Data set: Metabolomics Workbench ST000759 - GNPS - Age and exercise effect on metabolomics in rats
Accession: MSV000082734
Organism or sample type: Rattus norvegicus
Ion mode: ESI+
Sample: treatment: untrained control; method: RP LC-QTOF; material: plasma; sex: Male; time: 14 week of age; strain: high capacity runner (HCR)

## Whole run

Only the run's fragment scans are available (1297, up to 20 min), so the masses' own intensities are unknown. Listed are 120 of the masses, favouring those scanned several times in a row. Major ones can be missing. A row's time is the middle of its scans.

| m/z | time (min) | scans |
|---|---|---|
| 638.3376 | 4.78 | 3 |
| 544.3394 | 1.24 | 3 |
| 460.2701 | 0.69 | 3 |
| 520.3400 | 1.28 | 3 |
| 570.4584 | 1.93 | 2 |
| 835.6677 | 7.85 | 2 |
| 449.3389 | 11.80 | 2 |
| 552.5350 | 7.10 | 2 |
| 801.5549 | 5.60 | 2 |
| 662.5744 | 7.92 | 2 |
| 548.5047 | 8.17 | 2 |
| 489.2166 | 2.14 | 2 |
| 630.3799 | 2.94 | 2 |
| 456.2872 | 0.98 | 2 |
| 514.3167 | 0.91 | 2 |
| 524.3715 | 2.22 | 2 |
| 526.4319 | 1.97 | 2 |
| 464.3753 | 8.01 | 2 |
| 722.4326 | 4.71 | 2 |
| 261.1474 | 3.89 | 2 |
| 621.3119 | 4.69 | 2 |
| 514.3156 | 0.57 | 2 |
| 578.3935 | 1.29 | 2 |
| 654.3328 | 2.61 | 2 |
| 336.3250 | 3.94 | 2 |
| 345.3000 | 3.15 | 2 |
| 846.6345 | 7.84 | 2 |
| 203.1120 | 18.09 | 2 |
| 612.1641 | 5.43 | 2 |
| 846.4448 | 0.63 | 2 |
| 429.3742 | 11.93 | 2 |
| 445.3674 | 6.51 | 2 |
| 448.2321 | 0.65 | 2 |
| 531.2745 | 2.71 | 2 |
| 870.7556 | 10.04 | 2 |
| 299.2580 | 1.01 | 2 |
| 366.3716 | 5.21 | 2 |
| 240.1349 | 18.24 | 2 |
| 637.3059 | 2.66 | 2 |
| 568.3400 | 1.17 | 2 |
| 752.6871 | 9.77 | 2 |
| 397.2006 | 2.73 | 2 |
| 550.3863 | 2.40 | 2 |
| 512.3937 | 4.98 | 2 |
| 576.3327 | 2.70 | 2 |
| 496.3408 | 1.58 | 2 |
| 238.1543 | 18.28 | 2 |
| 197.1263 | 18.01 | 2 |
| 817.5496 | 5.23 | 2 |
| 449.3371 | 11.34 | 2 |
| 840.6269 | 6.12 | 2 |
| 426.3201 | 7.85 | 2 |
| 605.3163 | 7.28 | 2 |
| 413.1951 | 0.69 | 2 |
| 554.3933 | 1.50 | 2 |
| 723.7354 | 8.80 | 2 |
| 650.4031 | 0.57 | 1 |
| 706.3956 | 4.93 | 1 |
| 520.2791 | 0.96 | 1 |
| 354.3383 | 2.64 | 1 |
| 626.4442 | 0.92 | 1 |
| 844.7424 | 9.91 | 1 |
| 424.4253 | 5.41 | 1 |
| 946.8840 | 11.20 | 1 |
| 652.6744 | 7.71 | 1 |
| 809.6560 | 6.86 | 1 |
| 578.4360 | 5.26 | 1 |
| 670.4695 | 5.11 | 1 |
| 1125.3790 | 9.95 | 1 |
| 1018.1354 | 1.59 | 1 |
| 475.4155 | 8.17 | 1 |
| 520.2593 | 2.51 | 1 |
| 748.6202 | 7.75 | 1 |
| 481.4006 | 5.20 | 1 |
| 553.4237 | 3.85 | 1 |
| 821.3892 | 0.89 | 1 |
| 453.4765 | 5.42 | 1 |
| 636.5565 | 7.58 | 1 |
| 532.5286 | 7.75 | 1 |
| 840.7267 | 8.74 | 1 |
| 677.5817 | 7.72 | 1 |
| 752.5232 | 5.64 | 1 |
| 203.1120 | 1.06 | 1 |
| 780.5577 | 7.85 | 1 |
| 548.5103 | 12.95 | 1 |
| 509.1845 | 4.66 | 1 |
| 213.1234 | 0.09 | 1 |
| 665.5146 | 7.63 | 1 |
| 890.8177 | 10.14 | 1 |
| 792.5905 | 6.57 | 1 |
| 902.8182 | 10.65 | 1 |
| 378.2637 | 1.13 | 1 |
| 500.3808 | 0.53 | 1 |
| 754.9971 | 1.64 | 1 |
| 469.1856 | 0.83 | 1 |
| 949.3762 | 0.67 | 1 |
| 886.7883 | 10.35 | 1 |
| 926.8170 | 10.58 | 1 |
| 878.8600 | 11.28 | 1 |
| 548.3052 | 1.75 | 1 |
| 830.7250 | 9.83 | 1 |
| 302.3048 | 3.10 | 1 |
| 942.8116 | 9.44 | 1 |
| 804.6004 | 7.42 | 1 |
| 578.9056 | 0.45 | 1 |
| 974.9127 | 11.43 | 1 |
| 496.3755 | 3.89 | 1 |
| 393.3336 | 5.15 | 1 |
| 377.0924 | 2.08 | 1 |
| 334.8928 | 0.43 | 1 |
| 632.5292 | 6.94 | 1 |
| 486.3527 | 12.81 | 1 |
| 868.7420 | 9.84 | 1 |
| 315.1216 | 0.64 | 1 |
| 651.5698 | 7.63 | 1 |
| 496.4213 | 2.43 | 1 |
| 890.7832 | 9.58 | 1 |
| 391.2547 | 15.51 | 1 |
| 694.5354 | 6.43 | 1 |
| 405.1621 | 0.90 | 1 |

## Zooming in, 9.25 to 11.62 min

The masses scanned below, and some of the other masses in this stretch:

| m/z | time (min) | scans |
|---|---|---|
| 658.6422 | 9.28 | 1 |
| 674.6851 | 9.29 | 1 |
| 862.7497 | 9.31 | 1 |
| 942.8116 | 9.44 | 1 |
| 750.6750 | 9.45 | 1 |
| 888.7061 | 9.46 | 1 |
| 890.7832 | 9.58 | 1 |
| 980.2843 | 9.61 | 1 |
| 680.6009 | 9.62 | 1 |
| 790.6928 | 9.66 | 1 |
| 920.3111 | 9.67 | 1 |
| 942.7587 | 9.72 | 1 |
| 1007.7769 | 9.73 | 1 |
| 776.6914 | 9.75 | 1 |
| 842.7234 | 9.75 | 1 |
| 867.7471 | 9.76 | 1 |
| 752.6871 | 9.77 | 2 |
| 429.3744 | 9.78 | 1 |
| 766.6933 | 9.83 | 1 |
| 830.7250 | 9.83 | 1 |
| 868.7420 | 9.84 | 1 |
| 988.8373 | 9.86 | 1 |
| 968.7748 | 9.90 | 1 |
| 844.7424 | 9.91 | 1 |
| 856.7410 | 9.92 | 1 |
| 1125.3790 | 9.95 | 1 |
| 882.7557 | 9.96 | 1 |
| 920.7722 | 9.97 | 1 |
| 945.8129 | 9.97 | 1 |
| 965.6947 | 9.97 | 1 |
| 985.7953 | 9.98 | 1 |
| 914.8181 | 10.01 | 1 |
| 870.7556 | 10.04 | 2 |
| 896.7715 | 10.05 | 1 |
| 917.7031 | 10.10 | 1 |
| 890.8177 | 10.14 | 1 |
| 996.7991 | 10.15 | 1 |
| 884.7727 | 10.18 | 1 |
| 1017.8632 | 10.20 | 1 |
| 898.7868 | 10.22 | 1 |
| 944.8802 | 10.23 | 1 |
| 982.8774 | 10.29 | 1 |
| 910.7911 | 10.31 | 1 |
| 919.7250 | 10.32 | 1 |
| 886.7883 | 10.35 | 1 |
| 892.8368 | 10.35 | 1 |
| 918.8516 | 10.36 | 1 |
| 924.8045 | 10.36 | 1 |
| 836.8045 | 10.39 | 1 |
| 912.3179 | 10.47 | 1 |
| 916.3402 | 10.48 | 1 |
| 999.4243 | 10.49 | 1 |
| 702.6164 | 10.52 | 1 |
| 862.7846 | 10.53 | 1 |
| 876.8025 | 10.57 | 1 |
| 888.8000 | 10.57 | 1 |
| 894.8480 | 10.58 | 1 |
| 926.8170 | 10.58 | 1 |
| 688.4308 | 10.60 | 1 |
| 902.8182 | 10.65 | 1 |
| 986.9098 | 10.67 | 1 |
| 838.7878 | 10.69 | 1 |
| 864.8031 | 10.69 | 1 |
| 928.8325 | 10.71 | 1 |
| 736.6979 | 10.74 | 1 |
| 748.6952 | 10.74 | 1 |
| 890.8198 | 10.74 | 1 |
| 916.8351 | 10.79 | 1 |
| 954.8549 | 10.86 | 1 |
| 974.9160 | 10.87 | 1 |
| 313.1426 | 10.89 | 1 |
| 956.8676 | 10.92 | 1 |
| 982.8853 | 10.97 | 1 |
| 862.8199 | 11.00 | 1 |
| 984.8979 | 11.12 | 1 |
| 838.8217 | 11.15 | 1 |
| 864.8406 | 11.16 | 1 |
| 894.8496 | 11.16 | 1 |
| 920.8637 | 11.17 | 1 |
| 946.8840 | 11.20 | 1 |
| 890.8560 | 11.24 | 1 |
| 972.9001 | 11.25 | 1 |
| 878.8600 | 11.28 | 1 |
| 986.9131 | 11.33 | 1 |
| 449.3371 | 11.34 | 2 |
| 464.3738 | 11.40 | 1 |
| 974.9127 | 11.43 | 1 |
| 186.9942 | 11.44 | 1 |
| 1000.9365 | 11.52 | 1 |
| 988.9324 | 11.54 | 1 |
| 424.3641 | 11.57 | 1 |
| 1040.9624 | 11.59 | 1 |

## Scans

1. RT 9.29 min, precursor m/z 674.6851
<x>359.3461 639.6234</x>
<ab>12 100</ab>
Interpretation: Reads as inorganic or metal-containing ion. Estimated probability 0.80.

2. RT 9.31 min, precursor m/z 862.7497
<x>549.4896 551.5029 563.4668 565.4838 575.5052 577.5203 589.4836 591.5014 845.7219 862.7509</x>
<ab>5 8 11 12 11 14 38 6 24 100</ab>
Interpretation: C53H100NO7+; most likely C53H96O7 as [M+NH4]+. No structure assigned. Estimated probability 0.98. Class: Glycerolipids.
Peak formulas, by exact mass: 862.7509 = C53H100NO7+ precursor; 845.7219 = C53H97O7+; 591.5014 = C37H67O5+; 589.4836 = C37H65O5+; 577.5203 = C37H69O4+; 575.5052 = C37H67O4+; 565.4838 = C35H65O5+; 563.4668 = C35H63O5+; 551.5029 = C35H67O4+; 549.4896 = C35H65O4+

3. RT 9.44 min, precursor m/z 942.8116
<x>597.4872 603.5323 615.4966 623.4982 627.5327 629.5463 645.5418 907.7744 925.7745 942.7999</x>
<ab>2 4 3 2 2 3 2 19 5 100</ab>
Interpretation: C59H108NO7+; most likely C59H104O7 as [M+NH4]+. No structure assigned. Estimated probability 0.71.
Peak formulas, by exact mass: 907.7744 = C59H103O6+; 645.5418 = C41H73O5+; 629.5463 = C41H73O4+; 627.5327 = C41H71O4+; 615.4966 = C39H67O5+; 603.5323 = C39H71O4+; 597.4872 = C39H65O4+

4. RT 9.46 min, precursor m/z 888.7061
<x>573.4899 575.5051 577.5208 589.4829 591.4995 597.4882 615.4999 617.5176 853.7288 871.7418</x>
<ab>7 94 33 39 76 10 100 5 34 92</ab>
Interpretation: Best ion formula, uncertain: C57H94NO6+.
Peak formulas, by exact mass: 615.4999 = C39H67O5+; 597.4882 = C39H65O4+; 591.4995 = C37H67O5+; 589.4829 = C37H65O5+; 577.5208 = C37H69O4+; 575.5051 = C37H67O4+; 573.4899 = C37H65O4+

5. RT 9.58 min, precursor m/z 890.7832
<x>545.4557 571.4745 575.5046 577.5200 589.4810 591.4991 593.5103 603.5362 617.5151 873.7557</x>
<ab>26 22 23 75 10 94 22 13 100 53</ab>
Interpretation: Best ion formula, uncertain: C55H104NO7+.
Peak formulas, by exact mass: 873.7557 = C55H101O7+; 617.5151 = C39H69O5+; 603.5362 = C39H71O4+; 593.5103 = C37H69O5+; 591.4991 = C37H67O5+; 589.4810 = C37H65O5+; 577.5200 = C37H69O4+; 575.5046 = C37H67O4+; 545.4557 = C35H61O4+

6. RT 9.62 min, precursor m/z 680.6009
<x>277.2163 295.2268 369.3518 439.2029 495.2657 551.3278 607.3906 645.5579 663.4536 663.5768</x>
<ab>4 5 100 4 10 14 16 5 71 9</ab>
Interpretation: Tentatively CCCc1oc(CCCCCCCCC(=O)OC2CCC3(C)C(=CCC4C3CCC3(C)C(C(C)CCCC(C)C)CCC43)C2)c(C)c1C or a related isomer (C45H74O3, [M+NH4]+).

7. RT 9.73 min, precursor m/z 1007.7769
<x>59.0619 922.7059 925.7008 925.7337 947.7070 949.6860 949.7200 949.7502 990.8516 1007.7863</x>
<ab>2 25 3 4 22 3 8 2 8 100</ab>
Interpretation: Best ion formula, uncertain: C65H103N2O6+. Another ion of the same compound would help confirm this. Estimated probability 0.69.
Peak formulas, by exact mass: 1007.7863 = C65H103N2O6+ precursor; 949.7200 = C62H95NO6+•; 947.7070 = C63H95O6+; 922.7059 = C64H92NO3+

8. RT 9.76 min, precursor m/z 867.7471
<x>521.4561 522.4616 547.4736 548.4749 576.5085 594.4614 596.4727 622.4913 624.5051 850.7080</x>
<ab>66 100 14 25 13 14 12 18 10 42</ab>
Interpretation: Best ion formula, uncertain: C54H100NaO6+.

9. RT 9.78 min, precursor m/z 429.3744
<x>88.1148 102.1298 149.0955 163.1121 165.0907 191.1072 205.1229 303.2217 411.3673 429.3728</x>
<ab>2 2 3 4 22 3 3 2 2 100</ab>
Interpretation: Ion formula C29H49O2+; adduct and structure open. Estimated probability 0.94. Class: Prenol lipids. This scan alone may not settle the call.
Peak formulas, by exact mass: 429.3728 = C29H49O2+ precursor; 205.1229 = C13H17O2+; 191.1072 = C12H15O2+; 165.0907 = C10H13O2+; 163.1121 = C11H15O+; 149.0955 = C10H13O+
Ranked candidates: Cc1c(C)c2c(c(C)c1O)C=CC(C)(CCCC(C)CCCC(C)CCCC(C)C)O2 as [M+H]+: 10%; Tocopherylquinone, CC1=C(C)C(=O)C(CCC(C)(O)CCCC(C)CCCC(C)CCCC(C)C)=C(C)C1=O as [M+H-H2O]+: 7%; Cc1c(C)c2c(c(C)c1O)CCC(C)(CCCC(C)CCCC(C)CCCC(C)(C)O)O2 as [M+H-H2O]+: 3%; 13-hydroxy-alpha-tocopherol, Cc1c(C)c2c(c(C)c1O)CCC(C)(CCCC(C)CCCC(C)CCCC(C)CO)O2 as [M+H-H2O]+: 3%; none of these: 77%

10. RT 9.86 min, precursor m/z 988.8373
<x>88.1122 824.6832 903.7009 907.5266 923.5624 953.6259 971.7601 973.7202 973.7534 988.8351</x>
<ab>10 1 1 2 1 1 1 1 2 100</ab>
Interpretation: Best ion formula, uncertain: C64H110NO6+. This scan alone may not settle the call. Estimated probability 0.70.
Peak formulas, by exact mass: 988.8351 = C64H110NO6+ precursor; 824.6832 = C52H90NO6+

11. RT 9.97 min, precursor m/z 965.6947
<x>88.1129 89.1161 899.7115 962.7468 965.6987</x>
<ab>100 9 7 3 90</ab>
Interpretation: Best ion formula, uncertain: C61H98KO6+. Another ion of the same compound would help confirm this.

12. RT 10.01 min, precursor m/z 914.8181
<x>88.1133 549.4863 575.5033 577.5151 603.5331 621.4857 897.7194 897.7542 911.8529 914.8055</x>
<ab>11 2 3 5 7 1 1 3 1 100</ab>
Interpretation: Small ions: 88.1133 C5H14N+.

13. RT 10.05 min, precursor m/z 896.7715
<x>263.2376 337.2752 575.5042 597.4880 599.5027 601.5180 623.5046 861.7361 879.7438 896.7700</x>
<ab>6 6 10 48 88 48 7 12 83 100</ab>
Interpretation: Level 3: TG 54:6 | C57H98O6 | [M+NH4]+. Only the total of carbons and double bonds is known.
Peak formulas, by exact mass: 896.7700 = C57H102NO6+ precursor; 879.7438 = C57H99O6+; 861.7361 = C57H97O5+; 623.5046 = C41H67O4+; 601.5180 = C39H69O4+; 599.5027 = C39H67O4+; 597.4880 = C39H65O4+; 575.5042 = C37H67O4+; 337.2752 = C21H37O3+; 263.2376 = C18H31O+

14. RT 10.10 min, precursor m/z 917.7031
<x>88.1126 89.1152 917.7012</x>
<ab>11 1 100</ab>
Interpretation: Comes out with scan 13, and together they fit one molecule, C57H98O6, as [M+NH4]+ there and [M+K]+ here. The ion is then C57H98KO6+.

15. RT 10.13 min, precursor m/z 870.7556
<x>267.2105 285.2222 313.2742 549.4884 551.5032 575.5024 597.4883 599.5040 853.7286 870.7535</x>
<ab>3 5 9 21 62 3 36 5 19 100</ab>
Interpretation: [M+NH4]+ of TG 52:5, C55H96O6 (rule-based lipid annotation).
Peak formulas, by exact mass: 870.7535 = C55H100NO6+ precursor; 853.7286 = C55H97O6+; 599.5040 = C39H67O4+; 597.4883 = C39H65O4+; 575.5024 = C37H67O4+; 551.5032 = C35H67O4+; 549.4884 = C35H65O4+; 313.2742 = C19H37O3+; 285.2222 = C20H29O+; 267.2105 = C20H27+

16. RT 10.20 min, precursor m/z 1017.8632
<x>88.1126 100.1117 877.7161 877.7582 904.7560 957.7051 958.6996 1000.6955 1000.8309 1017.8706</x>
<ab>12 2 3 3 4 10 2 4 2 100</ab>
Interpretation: Losses from the precursor: NH3 to 1000.8309. Small ions: 100.1117 C6H14N+, 88.1126 C5H14N+.

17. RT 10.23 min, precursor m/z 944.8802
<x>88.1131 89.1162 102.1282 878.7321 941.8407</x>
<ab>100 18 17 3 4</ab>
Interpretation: Small ions: 102.1282 C6H16N+, 88.1131 C5H14N+.

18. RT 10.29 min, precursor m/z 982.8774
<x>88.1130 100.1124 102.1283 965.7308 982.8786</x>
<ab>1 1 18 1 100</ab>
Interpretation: Best ion formula, uncertain: C63H116NO6+. Estimated probability 0.82.

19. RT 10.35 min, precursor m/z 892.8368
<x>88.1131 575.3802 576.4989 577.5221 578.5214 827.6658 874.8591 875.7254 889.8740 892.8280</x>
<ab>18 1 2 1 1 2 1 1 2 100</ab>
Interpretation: Best ion formula, uncertain: C56H110NO6+. Estimated probability 0.77. Class: Glycerolipids. This scan alone may not settle the call.
Peak formulas, by exact mass: 892.8280 = C56H110NO6+ precursor; 577.5221 = C37H69O4+

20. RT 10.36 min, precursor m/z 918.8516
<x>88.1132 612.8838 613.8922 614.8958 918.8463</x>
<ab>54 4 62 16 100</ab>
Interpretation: Best ion formula, uncertain: C58H112NO6+.

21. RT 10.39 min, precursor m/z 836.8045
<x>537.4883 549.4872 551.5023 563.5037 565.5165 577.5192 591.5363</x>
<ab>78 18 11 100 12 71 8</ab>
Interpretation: Best ion formula, uncertain: C53H106NO5+.

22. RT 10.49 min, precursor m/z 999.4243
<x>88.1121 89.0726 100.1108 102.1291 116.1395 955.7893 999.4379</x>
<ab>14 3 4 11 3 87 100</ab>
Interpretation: Small ions: 102.1291 C6H16N+, 88.1121 C5H14N+.

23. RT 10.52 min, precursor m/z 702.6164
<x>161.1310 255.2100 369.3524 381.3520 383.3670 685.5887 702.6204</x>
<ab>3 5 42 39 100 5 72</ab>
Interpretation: Tentatively SE 28:1/20:5, CCC=CCC=CCC=CCC=CCC=CCCCC(=O)OC1CCC2(C)C(=CCC3C2CCC2(C)C(C(C)CCC(C)C(C)C)CCC32)C1 or a related isomer (C48H76O2, [M+NH4]+). Estimated probability 0.56. Class: Steroids and steroid derivatives.
Peak formulas, by exact mass: 702.6204 = C48H80NO2+ precursor; 685.5887 = C48H77O2+; 383.3670 = C28H47+; 381.3520 = C28H45+; 369.3524 = C27H45+; 255.2100 = C19H27+

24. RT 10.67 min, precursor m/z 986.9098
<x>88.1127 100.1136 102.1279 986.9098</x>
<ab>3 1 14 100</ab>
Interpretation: Best ion formula, uncertain: C63H120NO6+. Estimated probability 0.80. Class: Glycerolipids.

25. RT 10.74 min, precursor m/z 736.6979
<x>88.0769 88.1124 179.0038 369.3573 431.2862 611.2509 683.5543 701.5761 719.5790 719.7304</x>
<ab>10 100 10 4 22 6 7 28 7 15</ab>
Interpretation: Small ions: 88.1124 C5H14N+, 88.0769 C4H10NO+. Candidate ion formulas, none certain: C50H90NO2+, score 0.37.

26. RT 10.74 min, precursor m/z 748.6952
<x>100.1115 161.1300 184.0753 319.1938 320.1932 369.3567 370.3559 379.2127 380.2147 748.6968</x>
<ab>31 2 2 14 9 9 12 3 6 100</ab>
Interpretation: Best ion formula, uncertain: C51H90NO2+.

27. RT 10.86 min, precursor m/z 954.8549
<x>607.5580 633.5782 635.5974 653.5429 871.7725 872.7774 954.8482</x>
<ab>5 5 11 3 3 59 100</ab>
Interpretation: Best ion formula, uncertain: C61H112NO6+. Estimated probability 0.70. Class: Glycerolipids.
Peak formulas, by exact mass: 954.8482 = C61H112NO6+ precursor; 872.7774 = C55H102NO6+; 871.7725 = C56H103O6+; 635.5974 = C41H79O4+; 633.5782 = C41H77O4+

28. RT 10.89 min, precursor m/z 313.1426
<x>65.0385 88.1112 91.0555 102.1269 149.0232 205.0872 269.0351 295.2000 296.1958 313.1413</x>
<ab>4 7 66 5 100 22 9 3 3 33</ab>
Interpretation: [M+H]+ of C19H20O4; probably Benzyl butyl phthalate, CCCCOC(=O)c1ccccc1C(=O)OCc1ccccc1 or a near isomer. Estimated probability 0.80. Class: Benzene and substituted derivatives.
Peak formulas, by exact mass: 313.1413 = C19H21O4+ precursor; 205.0872 = C12H13O3+; 149.0232 = C8H5O3+; 91.0555 = C7H7+; 65.0385 = C5H5+
Ranked candidates for C19H20O4 [M+H]+: Benzyl butyl phthalate, CCCCOC(=O)c1ccccc1C(=O)OCc1ccccc1: 44%; none of these: 56%

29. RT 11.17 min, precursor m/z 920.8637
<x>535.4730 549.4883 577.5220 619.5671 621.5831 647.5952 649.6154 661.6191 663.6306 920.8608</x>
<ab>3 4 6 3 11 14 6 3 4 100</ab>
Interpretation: Lipid: TG 55:1 (C58H110O6, [M+NH4]+).
Peak formulas, by exact mass: 920.8608 = C58H114NO6+ precursor; 663.6306 = C43H83O4+; 649.6154 = C42H81O4+; 647.5952 = C42H79O4+; 621.5831 = C40H77O4+; 619.5671 = C40H75O4+; 577.5220 = C37H69O4+; 549.4883 = C35H65O4+; 535.4730 = C34H63O4+

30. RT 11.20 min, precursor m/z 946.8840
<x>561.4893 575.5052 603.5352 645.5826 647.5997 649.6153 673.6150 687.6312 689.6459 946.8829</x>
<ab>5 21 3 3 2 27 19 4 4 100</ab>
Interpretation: triacylglycerol; TG 57:2; C60H112O6; [M+NH4]+.
Peak formulas, by exact mass: 946.8829 = C60H116NO6+ precursor; 689.6459 = C45H85O4+; 687.6312 = C45H83O4+; 673.6150 = C44H81O4+; 649.6153 = C42H81O4+; 647.5997 = C42H79O4+; 645.5826 = C42H77O4+; 603.5352 = C39H71O4+; 575.5052 = C37H67O4+; 561.4893 = C36H65O4+

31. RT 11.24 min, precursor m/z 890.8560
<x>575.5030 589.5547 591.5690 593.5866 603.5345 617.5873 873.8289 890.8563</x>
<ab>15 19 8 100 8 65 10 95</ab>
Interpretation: Best ion formula, uncertain: C57H112NO5+.
Peak formulas, by exact mass: 890.8563 = C57H112NO5+ precursor; 873.8289 = C57H109O5+; 617.5873 = C41H77O3+; 593.5866 = C39H77O3+; 591.5690 = C39H75O3+; 589.5547 = C39H73O3+

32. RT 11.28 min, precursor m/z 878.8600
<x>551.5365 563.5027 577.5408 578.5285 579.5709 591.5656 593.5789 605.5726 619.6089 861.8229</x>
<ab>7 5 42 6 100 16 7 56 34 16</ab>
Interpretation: Ion formula C56H112NO5+; adduct and structure open. Estimated probability 0.94. Class: Glycerolipids. This scan alone may not settle the call.
Peak formulas, by exact mass: 861.8229 = C56H109O5+; 579.5709 = C38H75O3+; 551.5365 = C36H71O3+

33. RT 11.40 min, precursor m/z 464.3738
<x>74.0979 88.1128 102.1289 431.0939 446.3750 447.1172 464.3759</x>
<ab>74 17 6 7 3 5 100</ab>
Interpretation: Small ions: 102.1289 C6H16N+, 88.1128 C5H14N+.

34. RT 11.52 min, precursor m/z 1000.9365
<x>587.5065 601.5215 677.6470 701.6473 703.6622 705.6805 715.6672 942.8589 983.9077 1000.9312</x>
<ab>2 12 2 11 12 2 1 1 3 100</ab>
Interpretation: Best ion formula, uncertain: C64H122NO6+.
Peak formulas, by exact mass: 1000.9312 = C64H122NO6+ precursor; 983.9077 = C64H119O6+; 942.8589 = C61H114O6+•; 705.6805 = C46H89O4+; 703.6622 = C46H87O4+; 701.6473 = C46H85O4+; 677.6470 = C44H85O4+; 601.5215 = C39H69O4+; 587.5065 = C38H67O4+

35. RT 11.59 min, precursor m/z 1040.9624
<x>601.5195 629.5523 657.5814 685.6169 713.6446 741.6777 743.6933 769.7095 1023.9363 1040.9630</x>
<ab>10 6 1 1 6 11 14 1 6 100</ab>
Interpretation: Best ion formula, uncertain: C67H126NO6+.
Peak formulas, by exact mass: 1040.9630 = C67H126NO6+ precursor; 1023.9363 = C67H123O6+; 769.7095 = C51H93O4+; 743.6933 = C49H91O4+; 741.6777 = C49H89O4+; 713.6446 = C47H85O4+; 685.6169 = C45H81O4+; 657.5814 = C43H77O4+; 629.5523 = C41H73O4+; 601.5195 = C39H69O4+

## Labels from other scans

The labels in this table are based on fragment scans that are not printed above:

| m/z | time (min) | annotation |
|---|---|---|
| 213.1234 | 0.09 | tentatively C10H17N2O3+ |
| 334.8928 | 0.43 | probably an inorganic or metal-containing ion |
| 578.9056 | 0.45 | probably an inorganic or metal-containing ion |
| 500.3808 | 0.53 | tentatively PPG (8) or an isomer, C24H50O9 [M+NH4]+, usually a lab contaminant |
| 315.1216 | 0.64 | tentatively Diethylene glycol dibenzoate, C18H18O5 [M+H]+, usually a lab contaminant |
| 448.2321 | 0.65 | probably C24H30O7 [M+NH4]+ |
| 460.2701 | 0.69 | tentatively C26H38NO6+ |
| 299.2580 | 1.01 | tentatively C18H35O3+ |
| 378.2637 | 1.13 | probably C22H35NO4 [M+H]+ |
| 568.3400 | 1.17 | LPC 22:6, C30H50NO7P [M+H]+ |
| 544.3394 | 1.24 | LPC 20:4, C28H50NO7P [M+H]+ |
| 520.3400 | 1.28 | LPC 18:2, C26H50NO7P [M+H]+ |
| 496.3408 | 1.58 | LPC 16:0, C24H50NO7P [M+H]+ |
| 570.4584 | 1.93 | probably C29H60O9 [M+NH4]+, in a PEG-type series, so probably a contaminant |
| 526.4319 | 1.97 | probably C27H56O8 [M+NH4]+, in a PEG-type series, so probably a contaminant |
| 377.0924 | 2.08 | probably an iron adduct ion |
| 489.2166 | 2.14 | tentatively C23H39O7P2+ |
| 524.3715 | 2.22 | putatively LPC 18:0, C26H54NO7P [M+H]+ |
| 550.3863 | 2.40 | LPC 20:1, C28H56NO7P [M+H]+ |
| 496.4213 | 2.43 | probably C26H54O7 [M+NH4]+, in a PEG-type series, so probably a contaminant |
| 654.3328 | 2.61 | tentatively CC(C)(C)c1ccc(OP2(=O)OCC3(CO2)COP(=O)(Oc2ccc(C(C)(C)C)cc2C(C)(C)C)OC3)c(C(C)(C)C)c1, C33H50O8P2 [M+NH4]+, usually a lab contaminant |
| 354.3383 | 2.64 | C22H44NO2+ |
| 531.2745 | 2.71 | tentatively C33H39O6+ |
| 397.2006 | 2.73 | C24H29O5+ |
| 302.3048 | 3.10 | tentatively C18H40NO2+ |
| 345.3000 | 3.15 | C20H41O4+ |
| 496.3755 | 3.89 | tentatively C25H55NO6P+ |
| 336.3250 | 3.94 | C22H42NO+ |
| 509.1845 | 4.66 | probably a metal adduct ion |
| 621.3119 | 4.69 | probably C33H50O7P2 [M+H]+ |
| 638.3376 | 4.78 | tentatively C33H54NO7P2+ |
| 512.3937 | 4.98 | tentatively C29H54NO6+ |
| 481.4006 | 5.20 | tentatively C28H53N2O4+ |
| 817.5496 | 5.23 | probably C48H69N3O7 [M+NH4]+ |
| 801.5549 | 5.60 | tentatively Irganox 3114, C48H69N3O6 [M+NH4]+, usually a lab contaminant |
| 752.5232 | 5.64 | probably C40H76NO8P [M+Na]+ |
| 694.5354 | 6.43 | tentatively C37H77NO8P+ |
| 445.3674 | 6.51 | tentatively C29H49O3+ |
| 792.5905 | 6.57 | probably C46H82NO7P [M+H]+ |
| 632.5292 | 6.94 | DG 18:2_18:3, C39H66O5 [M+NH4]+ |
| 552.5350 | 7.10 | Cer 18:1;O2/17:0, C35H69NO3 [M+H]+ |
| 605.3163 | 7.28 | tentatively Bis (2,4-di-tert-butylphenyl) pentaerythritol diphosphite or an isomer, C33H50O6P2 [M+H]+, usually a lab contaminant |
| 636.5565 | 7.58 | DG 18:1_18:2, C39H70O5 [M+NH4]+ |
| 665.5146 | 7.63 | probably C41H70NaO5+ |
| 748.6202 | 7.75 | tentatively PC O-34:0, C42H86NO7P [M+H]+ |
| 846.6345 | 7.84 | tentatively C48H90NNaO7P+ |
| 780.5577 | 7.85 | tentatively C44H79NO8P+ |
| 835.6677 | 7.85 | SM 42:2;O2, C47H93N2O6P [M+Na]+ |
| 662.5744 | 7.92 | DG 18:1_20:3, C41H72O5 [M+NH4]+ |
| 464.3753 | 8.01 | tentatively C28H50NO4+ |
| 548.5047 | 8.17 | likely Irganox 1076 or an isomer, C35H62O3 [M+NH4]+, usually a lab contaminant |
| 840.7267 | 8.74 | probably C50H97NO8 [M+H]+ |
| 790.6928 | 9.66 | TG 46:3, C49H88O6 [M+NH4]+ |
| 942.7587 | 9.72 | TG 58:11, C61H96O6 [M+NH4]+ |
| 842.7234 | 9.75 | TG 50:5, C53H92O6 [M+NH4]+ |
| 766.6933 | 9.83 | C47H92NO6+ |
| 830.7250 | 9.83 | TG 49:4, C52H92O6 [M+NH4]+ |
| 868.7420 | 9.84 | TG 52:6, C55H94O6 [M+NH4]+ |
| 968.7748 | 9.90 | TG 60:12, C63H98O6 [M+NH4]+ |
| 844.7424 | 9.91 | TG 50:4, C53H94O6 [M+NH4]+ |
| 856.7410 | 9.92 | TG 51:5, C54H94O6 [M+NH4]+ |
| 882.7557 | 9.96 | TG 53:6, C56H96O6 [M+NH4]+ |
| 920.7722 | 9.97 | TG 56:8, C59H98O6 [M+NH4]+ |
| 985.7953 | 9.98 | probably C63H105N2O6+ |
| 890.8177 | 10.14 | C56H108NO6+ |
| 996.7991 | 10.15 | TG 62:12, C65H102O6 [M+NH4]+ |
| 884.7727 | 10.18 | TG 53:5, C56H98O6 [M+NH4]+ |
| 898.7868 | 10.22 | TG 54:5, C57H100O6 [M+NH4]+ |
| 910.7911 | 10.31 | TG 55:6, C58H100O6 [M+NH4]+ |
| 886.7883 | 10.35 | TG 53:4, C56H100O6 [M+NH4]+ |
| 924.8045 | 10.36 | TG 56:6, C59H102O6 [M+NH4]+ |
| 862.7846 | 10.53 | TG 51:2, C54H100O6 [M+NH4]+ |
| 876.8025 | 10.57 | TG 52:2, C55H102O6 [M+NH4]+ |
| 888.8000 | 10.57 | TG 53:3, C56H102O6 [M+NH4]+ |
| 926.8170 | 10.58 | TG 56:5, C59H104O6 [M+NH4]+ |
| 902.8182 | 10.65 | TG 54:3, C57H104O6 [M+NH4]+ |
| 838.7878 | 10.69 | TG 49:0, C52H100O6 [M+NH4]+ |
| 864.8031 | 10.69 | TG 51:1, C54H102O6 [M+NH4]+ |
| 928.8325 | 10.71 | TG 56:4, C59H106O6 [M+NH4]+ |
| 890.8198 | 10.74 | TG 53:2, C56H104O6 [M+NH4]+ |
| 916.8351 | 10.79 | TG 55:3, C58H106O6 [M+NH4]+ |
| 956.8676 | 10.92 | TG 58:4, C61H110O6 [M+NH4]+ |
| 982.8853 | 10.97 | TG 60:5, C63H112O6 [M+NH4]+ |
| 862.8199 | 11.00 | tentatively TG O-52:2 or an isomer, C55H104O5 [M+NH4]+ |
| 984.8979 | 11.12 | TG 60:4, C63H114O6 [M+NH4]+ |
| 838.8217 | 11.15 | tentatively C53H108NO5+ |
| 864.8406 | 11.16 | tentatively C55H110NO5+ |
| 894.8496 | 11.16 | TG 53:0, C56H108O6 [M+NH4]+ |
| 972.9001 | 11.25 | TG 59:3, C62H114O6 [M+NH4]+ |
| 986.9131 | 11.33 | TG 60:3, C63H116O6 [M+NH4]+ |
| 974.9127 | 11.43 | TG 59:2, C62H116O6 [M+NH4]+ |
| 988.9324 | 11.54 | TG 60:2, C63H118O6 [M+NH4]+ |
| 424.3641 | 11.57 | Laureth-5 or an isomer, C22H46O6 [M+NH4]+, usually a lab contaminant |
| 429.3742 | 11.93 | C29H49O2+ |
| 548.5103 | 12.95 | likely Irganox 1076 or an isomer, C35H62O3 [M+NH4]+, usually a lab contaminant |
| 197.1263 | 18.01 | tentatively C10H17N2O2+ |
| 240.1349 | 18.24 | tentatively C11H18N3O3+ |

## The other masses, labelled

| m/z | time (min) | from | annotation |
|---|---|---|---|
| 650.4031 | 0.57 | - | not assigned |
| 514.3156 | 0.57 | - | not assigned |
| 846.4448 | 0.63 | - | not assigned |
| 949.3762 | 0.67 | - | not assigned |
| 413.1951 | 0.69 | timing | probably [M+H-H2O]+ of the molecule that gives 448.2321 (C24H30O7) |
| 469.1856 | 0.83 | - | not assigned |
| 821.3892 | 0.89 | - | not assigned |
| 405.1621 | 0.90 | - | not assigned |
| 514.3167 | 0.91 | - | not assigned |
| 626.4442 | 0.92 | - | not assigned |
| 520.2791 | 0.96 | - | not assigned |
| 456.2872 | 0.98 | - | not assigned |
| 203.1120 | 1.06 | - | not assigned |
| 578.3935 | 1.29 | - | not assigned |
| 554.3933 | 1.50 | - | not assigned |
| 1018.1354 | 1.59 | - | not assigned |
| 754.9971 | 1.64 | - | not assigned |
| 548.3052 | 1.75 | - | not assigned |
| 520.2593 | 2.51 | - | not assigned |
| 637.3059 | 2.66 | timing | probably [M+H]+ of the molecule that gives 654.3328 (C33H50O8P2), usually a lab contaminant |
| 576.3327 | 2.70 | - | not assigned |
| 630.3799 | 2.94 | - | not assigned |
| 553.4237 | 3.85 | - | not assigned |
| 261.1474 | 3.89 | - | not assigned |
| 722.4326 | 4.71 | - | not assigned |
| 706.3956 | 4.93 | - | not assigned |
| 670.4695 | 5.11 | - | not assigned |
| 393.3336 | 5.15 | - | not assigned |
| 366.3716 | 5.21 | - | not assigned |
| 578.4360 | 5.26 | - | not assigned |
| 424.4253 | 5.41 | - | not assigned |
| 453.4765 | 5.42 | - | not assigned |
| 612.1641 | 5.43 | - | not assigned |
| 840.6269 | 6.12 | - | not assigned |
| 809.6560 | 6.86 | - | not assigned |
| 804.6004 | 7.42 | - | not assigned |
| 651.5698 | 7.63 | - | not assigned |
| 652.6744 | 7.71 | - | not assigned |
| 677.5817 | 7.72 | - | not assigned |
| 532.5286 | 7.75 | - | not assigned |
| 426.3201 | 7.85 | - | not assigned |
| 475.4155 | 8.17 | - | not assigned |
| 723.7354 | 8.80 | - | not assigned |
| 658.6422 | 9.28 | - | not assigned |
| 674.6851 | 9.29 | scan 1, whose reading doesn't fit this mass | not assigned |
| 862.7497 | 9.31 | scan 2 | probably C53H96O7 [M+NH4]+ |
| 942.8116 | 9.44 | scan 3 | probably C59H104O7 [M+NH4]+ |
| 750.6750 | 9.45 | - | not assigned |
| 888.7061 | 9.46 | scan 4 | tentatively C57H94NO6+ |
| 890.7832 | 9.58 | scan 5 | tentatively C55H104NO7+ |
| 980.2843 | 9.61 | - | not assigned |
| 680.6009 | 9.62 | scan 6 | tentatively CCCc1oc(CCCCCCCCC(=O)OC2CCC3(C)C(=CCC4C3CCC3(C)C(C(C)CCCC(C)C)CCC43)C2)c(C)c1C or an isomer, C45H74O3 [M+NH4]+ |
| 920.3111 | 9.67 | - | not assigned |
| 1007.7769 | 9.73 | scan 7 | tentatively C65H103N2O6+ |
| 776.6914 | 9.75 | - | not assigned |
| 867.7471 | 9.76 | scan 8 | tentatively C54H100NaO6+ |
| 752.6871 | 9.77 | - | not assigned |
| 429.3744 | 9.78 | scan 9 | probably C29H49O2+ |
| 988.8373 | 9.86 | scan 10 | tentatively C64H110NO6+ |
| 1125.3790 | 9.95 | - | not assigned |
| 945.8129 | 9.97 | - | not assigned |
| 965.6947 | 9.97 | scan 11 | tentatively C61H98KO6+ |
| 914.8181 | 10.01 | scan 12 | not assigned |
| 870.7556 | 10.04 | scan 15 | TG 52:5, C55H96O6 [M+NH4]+ |
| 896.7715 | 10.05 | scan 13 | TG 54:6, C57H98O6 [M+NH4]+ |
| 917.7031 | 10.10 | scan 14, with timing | probably [M+K]+ of the molecule that gives 896.7715 (TG 54:6) |
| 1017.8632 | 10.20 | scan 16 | not assigned |
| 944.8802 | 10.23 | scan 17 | not assigned |
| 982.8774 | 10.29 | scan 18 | tentatively C63H116NO6+ |
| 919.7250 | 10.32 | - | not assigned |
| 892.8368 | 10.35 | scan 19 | tentatively C56H110NO6+ |
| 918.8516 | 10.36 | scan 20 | tentatively C58H112NO6+ |
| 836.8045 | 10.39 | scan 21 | tentatively C53H106NO5+ |
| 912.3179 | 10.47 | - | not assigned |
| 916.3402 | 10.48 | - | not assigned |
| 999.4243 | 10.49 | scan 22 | not assigned |
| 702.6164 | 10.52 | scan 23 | tentatively SE 28:1/20:5 or an isomer, C48H76O2 [M+NH4]+ |
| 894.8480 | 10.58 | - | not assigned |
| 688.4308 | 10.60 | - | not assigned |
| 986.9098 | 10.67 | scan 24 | tentatively C63H120NO6+ |
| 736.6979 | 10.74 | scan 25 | not assigned |
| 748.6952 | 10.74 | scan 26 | tentatively C51H90NO2+ |
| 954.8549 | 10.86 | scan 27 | tentatively C61H112NO6+ |
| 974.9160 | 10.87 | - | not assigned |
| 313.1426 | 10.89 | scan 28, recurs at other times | likely Benzyl butyl phthalate or an isomer, C19H20O4 [M+H]+, usually a lab contaminant (perhaps background, or a peak's tail) |
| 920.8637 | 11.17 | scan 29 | TG 55:1, C58H110O6 [M+NH4]+ |
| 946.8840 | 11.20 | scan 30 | TG 57:2, C60H112O6 [M+NH4]+ |
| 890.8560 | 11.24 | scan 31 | tentatively C57H112NO5+ |
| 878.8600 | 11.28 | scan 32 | probably C56H112NO5+ |
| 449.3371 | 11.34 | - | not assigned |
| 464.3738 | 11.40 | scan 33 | not assigned |
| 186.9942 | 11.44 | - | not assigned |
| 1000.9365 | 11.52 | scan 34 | tentatively C64H122NO6+ |
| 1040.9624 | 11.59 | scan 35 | tentatively C67H126NO6+ |
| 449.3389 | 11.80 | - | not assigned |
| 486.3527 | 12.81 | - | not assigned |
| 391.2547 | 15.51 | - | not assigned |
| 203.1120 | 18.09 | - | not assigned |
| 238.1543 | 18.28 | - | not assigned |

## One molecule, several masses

- At 0.65 min, 2 masses probably come from one molecule, C24H30O7: 448.2321 [M+NH4]+ and 413.1951 [M+H-H2O]+.
- At 2.61 min, 2 masses probably come from one molecule, tentatively CC(C)(C)c1ccc(OP2(=O)OCC3(CO2)COP(=O)(Oc2ccc(C(C)(C)C)cc2C(C)(C)C)OC3)c(C(C)(C)C)c1 (C33H50O8P2), usually a lab contaminant: 654.3328 [M+NH4]+ and 637.3059 [M+H]+.
- At 10.05 min, 2 masses probably come from one molecule, TG 54:6 (C57H98O6): 896.7715 [M+NH4]+ and 917.7031 [M+K]+.